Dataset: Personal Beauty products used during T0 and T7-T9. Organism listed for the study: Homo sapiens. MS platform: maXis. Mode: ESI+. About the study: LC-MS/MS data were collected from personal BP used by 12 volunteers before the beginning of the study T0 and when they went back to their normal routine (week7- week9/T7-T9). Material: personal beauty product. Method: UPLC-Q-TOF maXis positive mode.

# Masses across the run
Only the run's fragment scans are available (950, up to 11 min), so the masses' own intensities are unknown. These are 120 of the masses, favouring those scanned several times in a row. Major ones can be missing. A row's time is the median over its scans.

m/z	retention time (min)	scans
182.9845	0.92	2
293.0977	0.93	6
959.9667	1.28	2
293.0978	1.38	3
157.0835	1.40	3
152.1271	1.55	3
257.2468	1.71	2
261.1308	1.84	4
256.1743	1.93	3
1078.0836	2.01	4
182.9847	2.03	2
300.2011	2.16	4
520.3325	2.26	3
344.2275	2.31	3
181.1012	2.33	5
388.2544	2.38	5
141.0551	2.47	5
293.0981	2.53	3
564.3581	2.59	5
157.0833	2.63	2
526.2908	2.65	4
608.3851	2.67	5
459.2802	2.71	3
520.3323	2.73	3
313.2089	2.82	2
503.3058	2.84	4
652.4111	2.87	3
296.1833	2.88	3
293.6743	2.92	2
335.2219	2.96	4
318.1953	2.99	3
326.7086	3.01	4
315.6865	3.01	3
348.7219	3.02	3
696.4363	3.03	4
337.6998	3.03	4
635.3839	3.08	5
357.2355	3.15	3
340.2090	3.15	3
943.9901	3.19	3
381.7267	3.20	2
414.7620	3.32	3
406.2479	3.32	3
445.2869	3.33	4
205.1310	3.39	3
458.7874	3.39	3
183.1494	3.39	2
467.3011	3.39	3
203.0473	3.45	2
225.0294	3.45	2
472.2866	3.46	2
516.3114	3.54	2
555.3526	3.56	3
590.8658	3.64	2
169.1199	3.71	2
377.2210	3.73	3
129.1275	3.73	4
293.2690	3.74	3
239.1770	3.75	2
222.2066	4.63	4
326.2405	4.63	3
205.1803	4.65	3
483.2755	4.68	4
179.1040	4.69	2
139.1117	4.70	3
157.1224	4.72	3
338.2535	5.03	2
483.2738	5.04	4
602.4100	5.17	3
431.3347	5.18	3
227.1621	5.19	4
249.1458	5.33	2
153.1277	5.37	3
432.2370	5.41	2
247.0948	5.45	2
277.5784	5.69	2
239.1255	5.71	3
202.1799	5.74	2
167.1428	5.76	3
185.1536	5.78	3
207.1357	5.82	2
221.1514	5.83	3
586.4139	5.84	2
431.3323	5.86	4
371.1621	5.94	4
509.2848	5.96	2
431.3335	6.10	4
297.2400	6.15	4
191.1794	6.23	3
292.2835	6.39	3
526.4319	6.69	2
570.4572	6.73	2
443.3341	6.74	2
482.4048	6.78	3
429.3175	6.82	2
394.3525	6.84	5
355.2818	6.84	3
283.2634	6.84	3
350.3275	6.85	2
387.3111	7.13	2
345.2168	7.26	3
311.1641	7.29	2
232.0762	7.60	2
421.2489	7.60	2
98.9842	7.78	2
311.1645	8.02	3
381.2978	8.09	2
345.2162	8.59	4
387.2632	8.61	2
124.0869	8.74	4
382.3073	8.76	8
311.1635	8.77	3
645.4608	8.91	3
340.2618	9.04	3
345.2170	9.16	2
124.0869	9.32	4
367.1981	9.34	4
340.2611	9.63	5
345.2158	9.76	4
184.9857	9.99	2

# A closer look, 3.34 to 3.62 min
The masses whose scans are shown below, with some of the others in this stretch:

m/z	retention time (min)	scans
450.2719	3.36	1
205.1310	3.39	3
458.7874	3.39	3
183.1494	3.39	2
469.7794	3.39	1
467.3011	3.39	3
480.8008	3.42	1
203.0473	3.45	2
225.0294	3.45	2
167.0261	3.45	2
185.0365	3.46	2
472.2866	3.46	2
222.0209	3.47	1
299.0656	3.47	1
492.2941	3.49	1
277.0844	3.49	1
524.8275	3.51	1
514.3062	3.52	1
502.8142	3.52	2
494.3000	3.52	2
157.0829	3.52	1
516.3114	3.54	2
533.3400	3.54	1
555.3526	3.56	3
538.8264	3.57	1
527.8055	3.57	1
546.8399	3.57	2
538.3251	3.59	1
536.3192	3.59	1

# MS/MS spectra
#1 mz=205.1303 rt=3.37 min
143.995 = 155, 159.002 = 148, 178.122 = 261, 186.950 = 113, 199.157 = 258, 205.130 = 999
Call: Ion formula probably C10H18N2NaO+. This scan alone may not settle the call.

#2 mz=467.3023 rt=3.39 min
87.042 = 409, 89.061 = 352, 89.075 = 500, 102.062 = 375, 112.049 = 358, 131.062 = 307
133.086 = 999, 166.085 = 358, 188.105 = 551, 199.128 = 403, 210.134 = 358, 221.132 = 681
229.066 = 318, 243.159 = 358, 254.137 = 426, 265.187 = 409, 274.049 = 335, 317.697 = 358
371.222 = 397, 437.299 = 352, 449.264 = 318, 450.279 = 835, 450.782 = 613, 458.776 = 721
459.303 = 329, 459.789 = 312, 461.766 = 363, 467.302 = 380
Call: By mass alone: 112.049 C4H6N3O+, 89.061 C4H9O2+.

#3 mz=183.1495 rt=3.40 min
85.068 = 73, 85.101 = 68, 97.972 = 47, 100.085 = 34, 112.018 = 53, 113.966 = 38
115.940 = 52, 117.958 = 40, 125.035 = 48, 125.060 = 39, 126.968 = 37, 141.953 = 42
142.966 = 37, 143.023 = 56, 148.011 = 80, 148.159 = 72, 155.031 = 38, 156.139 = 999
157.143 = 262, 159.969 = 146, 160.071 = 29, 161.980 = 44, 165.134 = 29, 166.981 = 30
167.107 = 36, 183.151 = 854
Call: Ion C10H19N2O+, likely [M+H]+ of C10H18N2O; structure open. This scan alone may not settle the call. (p = 0.91).
Peak formulas, by exact mass:
- 85.101 C6H13+ (loss of C4H6N2O)
- 156.139 C9H18NO+ (loss of HCN)
- 183.151 precursor

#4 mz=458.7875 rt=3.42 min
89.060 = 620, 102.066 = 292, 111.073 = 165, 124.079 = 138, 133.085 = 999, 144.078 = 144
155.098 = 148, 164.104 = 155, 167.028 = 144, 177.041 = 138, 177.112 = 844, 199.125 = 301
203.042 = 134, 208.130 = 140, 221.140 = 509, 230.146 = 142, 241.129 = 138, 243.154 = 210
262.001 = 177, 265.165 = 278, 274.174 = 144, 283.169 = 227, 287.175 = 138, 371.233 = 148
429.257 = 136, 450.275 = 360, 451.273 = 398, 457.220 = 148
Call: By mass alone: 89.060 C4H9O2+.

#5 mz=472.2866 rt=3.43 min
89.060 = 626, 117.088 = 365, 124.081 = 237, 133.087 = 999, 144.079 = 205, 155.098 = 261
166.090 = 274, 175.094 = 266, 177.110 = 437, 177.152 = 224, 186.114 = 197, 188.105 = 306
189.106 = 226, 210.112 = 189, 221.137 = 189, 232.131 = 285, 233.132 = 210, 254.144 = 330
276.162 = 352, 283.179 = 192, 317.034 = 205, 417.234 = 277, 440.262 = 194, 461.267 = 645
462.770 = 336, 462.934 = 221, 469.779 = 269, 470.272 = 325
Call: Mass differences fit CH4O to 440.262. By mass alone: 89.060 C4H9O2+.

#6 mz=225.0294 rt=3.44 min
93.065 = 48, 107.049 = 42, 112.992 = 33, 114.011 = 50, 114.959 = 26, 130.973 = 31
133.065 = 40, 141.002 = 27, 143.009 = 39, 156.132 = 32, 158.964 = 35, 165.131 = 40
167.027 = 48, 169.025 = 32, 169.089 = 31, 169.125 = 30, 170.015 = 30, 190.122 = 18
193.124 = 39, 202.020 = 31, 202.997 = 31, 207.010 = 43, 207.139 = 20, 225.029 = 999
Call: The ion is C9H11ClNaO3+. Another ion of the same compound would help confirm this.

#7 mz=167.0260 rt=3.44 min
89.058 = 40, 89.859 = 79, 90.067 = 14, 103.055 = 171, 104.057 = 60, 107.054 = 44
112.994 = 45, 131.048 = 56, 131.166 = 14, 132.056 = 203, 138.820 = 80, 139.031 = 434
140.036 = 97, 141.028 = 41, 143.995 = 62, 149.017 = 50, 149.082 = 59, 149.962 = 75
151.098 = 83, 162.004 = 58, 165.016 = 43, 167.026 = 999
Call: Ion C9H8ClO+, likely [M+H]+ of C9H7ClO; structure open. (p = 0.81).
Possible structures for C9H7ClO [M+H]+ (probability):
- 8-chloro-2H-chromene, Clc1cccc2c1OCC=C2: 0.08
- 2-(2-chlorophenyl)cyclopropan-1-one, O=C1CC1c1ccccc1Cl: 0.07
- 2-chloro-3-ethenylbenzaldehyde, C=Cc1cccc(C=O)c1Cl: 0.04
- other: 0.81
Peak formulas, by exact mass:
- 103.055 C8H7+ (loss of CHClO)
- 131.048 C9H7O+ (loss of HCl)
- 139.031 C8H8Cl+ (loss of CO)
- 167.026 precursor

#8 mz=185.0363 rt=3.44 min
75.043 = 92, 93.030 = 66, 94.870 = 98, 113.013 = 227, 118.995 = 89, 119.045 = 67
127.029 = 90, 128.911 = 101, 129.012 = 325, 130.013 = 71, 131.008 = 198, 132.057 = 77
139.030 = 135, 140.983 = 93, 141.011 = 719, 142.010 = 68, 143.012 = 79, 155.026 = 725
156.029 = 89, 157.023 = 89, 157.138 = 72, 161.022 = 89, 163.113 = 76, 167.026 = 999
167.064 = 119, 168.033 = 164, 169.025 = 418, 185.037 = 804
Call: Ion C9H10ClO2+, likely [M+H]+ of C9H9ClO2; structure open. (p = 0.97).
Possible structures (probability):
- chlorphenesin, OCC(O)COc1ccc(Cl)cc1 as [M+H-H2O]+: 0.11
- (5-chloro-2,3-dihydro-1-benzofuran-2-yl)methanol, OCC1Cc2cc(Cl)ccc2O1 as [M+H]+: 0.05
- other: 0.84
Peak formulas, by exact mass:
- 75.043 C3H7O2+
- 139.030 C8H8Cl+ (loss of CH2O2)
- 141.011 C7H6ClO+ (loss of C2H4O)
- 155.026 C8H8ClO+ (loss of CH2O)
- 167.026 C9H8ClO+ (loss of H2O)
- 185.037 precursor

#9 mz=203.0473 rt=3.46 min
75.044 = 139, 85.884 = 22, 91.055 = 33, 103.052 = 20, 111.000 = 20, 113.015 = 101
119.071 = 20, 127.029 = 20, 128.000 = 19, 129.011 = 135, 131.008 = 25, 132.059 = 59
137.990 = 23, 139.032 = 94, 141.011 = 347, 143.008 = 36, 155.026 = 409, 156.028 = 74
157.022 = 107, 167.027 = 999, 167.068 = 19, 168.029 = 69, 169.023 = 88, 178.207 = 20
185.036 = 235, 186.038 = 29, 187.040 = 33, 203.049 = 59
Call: Ion C9H12ClO3+, likely [M+H]+ of C9H11ClO3; structure open. (p = 0.98).
Possible structures for C9H11ClO3 [M+H]+ (probability):
- chlorphenesin, OCC(O)COc1ccc(Cl)cc1: 0.38
- 3-(2-chlorophenoxy)propane-1,2-diol, OCC(O)COc1ccccc1Cl: 0.10
- other: 0.52
Peak formulas, by exact mass:
- 75.044 C3H7O2+
- 113.015 C6H6Cl+ (loss of C3H6O3)
- 129.011 C6H6ClO+ (loss of C3H6O2)
- 139.032 C8H8Cl+ (loss of CH2O2 + H2O)
- 141.011 C7H6ClO+ (loss of C2H6O2)
- 155.026 C8H8ClO+ (loss of CH4O2)
- 167.027 C9H8ClO+ (loss of 2 H2O)
- 185.036 C9H10ClO2+ (loss of H2O)
- 203.049 precursor

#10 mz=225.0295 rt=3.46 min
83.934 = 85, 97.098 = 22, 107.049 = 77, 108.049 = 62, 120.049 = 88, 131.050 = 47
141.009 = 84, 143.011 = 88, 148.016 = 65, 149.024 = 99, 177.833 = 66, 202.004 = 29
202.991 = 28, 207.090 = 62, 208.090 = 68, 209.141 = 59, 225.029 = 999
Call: Comes out with scan 9, and the two masses fit one molecule, C9H11ClO3, as [M+H]+ there and [M+Na]+ here. That would make the ion C9H11ClNaO3+.

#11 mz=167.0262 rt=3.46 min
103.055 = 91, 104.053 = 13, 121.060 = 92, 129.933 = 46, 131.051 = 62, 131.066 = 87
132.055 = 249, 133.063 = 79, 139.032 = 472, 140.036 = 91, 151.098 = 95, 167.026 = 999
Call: Appears at about the same time as scan 8, and the two masses fit one molecule, C9H9ClO2, as [M+H]+ there and [M+H-H2O]+ here. The ion is then C9H8ClO+.

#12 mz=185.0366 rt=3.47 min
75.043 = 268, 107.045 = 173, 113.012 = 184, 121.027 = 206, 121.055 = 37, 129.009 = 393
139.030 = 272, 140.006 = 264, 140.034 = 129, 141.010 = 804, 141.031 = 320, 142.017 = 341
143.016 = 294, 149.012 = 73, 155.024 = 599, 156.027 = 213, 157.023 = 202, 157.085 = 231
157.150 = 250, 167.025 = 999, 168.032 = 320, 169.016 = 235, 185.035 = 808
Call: Elutes with scan 9, and the two masses fit one molecule, C9H11ClO3, as [M+H]+ there and [M+H-H2O]+ here. So this ion is probably C9H10ClO2+.
Possible structures for C9H11ClO3 [M+H-H2O]+ (probability):
- chlorphenesin, OCC(O)COc1ccc(Cl)cc1: 0.21
- other: 0.79
Peak formulas, by exact mass:
- 75.043 C3H7O2+
- 129.009 C6H6ClO+ (loss of C3H4O)
- 139.030 C8H8Cl+ (loss of CH2O2)
- 141.010 C7H6ClO+ (loss of C2H4O)
- 167.025 C9H8ClO+ (loss of H2O)
- 185.035 precursor

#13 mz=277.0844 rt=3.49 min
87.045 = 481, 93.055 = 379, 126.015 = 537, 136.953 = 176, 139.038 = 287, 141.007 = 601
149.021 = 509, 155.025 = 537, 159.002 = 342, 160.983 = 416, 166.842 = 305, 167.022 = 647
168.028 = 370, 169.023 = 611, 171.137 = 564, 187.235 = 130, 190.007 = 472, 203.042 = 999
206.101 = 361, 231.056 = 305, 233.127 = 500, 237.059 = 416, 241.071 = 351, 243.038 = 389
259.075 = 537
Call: Mass differences fit H2O to 259.075. By mass alone: 93.055 C3H9O3+, 87.045 C4H7O2+.

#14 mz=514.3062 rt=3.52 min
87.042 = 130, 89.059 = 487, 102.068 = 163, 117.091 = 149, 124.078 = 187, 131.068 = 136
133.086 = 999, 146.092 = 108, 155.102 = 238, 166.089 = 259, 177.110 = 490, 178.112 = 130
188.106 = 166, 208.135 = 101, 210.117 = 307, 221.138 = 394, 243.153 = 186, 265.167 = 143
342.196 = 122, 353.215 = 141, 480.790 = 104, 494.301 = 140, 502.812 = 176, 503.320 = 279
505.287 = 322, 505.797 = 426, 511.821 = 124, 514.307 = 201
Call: Mass differences fit HF to 494.301. By mass alone: 89.059 C4H9O2+.

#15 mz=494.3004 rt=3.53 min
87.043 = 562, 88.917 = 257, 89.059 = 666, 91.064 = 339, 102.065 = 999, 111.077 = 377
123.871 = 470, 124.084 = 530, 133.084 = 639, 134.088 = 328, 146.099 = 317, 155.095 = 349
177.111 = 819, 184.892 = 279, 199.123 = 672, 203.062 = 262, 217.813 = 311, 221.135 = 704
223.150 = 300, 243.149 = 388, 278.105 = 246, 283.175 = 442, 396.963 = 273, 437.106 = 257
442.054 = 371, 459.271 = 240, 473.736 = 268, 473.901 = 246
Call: By mass alone: 89.059 C4H9O2+, 87.043 C4H7O2+.

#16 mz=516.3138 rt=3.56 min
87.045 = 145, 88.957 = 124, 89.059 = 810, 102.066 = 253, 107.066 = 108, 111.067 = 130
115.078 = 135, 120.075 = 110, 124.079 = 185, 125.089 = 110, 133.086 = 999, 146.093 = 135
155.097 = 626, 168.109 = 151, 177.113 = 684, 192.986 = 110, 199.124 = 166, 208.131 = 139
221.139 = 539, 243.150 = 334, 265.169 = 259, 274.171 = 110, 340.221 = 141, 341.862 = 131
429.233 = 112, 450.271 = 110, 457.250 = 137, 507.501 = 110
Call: By mass alone: 89.059 C4H9O2+.

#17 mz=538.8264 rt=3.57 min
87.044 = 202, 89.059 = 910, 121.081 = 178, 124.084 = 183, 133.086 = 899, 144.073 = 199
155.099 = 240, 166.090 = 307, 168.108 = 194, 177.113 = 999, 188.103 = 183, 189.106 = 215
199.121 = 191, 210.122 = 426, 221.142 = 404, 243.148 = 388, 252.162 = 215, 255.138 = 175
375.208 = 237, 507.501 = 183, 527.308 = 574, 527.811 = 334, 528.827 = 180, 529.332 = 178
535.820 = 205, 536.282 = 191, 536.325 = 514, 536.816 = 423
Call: By mass alone: 89.059 C4H9O2+, 87.044 C4H7O2+.

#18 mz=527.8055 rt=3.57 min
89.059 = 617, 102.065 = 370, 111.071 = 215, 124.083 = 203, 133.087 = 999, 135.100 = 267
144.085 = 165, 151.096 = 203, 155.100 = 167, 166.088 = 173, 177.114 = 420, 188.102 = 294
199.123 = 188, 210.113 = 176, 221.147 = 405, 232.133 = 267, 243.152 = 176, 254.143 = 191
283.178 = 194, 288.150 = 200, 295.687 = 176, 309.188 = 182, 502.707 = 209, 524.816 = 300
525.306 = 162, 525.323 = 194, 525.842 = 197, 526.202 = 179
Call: By mass alone: 135.100 C6H15O3+, 102.065 C3H8N3O+, 89.059 C4H9O2+.

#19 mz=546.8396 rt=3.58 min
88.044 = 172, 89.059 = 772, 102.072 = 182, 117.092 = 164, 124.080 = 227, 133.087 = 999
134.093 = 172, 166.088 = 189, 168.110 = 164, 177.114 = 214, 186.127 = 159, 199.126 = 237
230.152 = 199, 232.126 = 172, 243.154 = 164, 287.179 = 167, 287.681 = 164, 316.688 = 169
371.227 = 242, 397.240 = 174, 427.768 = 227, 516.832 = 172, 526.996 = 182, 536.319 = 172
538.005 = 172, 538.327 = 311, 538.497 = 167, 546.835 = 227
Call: Mass differences fit CH2O to 516.832. By mass alone: 117.092 C6H13O2+, 89.059 C4H9O2+.

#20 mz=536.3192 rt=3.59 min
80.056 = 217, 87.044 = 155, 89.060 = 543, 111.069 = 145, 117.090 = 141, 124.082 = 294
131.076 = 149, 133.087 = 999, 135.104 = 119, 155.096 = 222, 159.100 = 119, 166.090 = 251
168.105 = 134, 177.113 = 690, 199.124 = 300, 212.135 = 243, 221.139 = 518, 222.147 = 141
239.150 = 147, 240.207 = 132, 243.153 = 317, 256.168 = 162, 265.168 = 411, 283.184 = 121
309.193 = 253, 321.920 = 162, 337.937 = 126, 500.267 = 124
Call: By mass alone: 89.060 C4H9O2+, 87.044 C4H7O2+.

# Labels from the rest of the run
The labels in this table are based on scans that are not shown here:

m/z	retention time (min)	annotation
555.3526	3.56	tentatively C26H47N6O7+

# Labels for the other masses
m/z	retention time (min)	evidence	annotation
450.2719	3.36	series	probably a PEG-type polymer or detergent, one of a series with steps of C2H4O
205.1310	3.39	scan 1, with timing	probably [M+Na]+ of the molecule that gives 183.1494 (C10H18N2O)
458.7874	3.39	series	probably a PEG-type polymer or detergent, one of a series with steps of C2H4O
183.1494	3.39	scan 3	probably C10H18N2O [M+H]+
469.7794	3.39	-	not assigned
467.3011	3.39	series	probably a PEG-type polymer or detergent, one of a series with steps of C2H4O
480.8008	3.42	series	probably a PEG-type polymer or detergent, one of a series with steps of C2H4O
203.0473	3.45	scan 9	probably C9H11ClO3 [M+H]+
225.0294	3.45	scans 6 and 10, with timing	probably [M+Na]+ of the molecule that gives 203.0473 (C9H11ClO3)
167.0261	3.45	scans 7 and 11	probably C9H7ClO [M+H]+
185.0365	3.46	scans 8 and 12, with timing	probably [M+H-H2O]+ of the molecule that gives 203.0473 (C9H11ClO3)
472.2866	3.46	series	probably a PEG-type polymer or detergent, one of a series with steps of C2H4O
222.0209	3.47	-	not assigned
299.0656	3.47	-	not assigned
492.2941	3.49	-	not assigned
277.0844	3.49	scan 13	not assigned
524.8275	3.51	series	probably a PEG-type polymer or detergent, one of a series with steps of C2H4O
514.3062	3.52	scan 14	not assigned
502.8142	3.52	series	probably a PEG-type polymer or detergent, one of a series with steps of C2H4O
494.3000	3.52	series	probably a PEG-type polymer or detergent, one of a series with steps of C2H4O
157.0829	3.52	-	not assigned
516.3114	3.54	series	probably a PEG-type polymer or detergent, one of a series with steps of C2H4O
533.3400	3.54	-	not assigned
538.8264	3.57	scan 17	not assigned
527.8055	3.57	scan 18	not assigned
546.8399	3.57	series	probably a PEG-type polymer or detergent, one of a series with steps of C2H4O
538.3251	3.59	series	probably a PEG-type polymer or detergent, one of a series with steps of C2H4O
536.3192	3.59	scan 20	not assigned

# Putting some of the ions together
- At 3.39 min, 2 masses probably come from one molecule, C10H18N2O: 183.1494 [M+H]+ and 205.1310 [M+Na]+.
- At 3.45 min, 3 masses probably come from one molecule, C9H11ClO3: 203.0473 [M+H]+, 225.0294 [M+Na]+ and 185.0365 [M+H-H2O]+.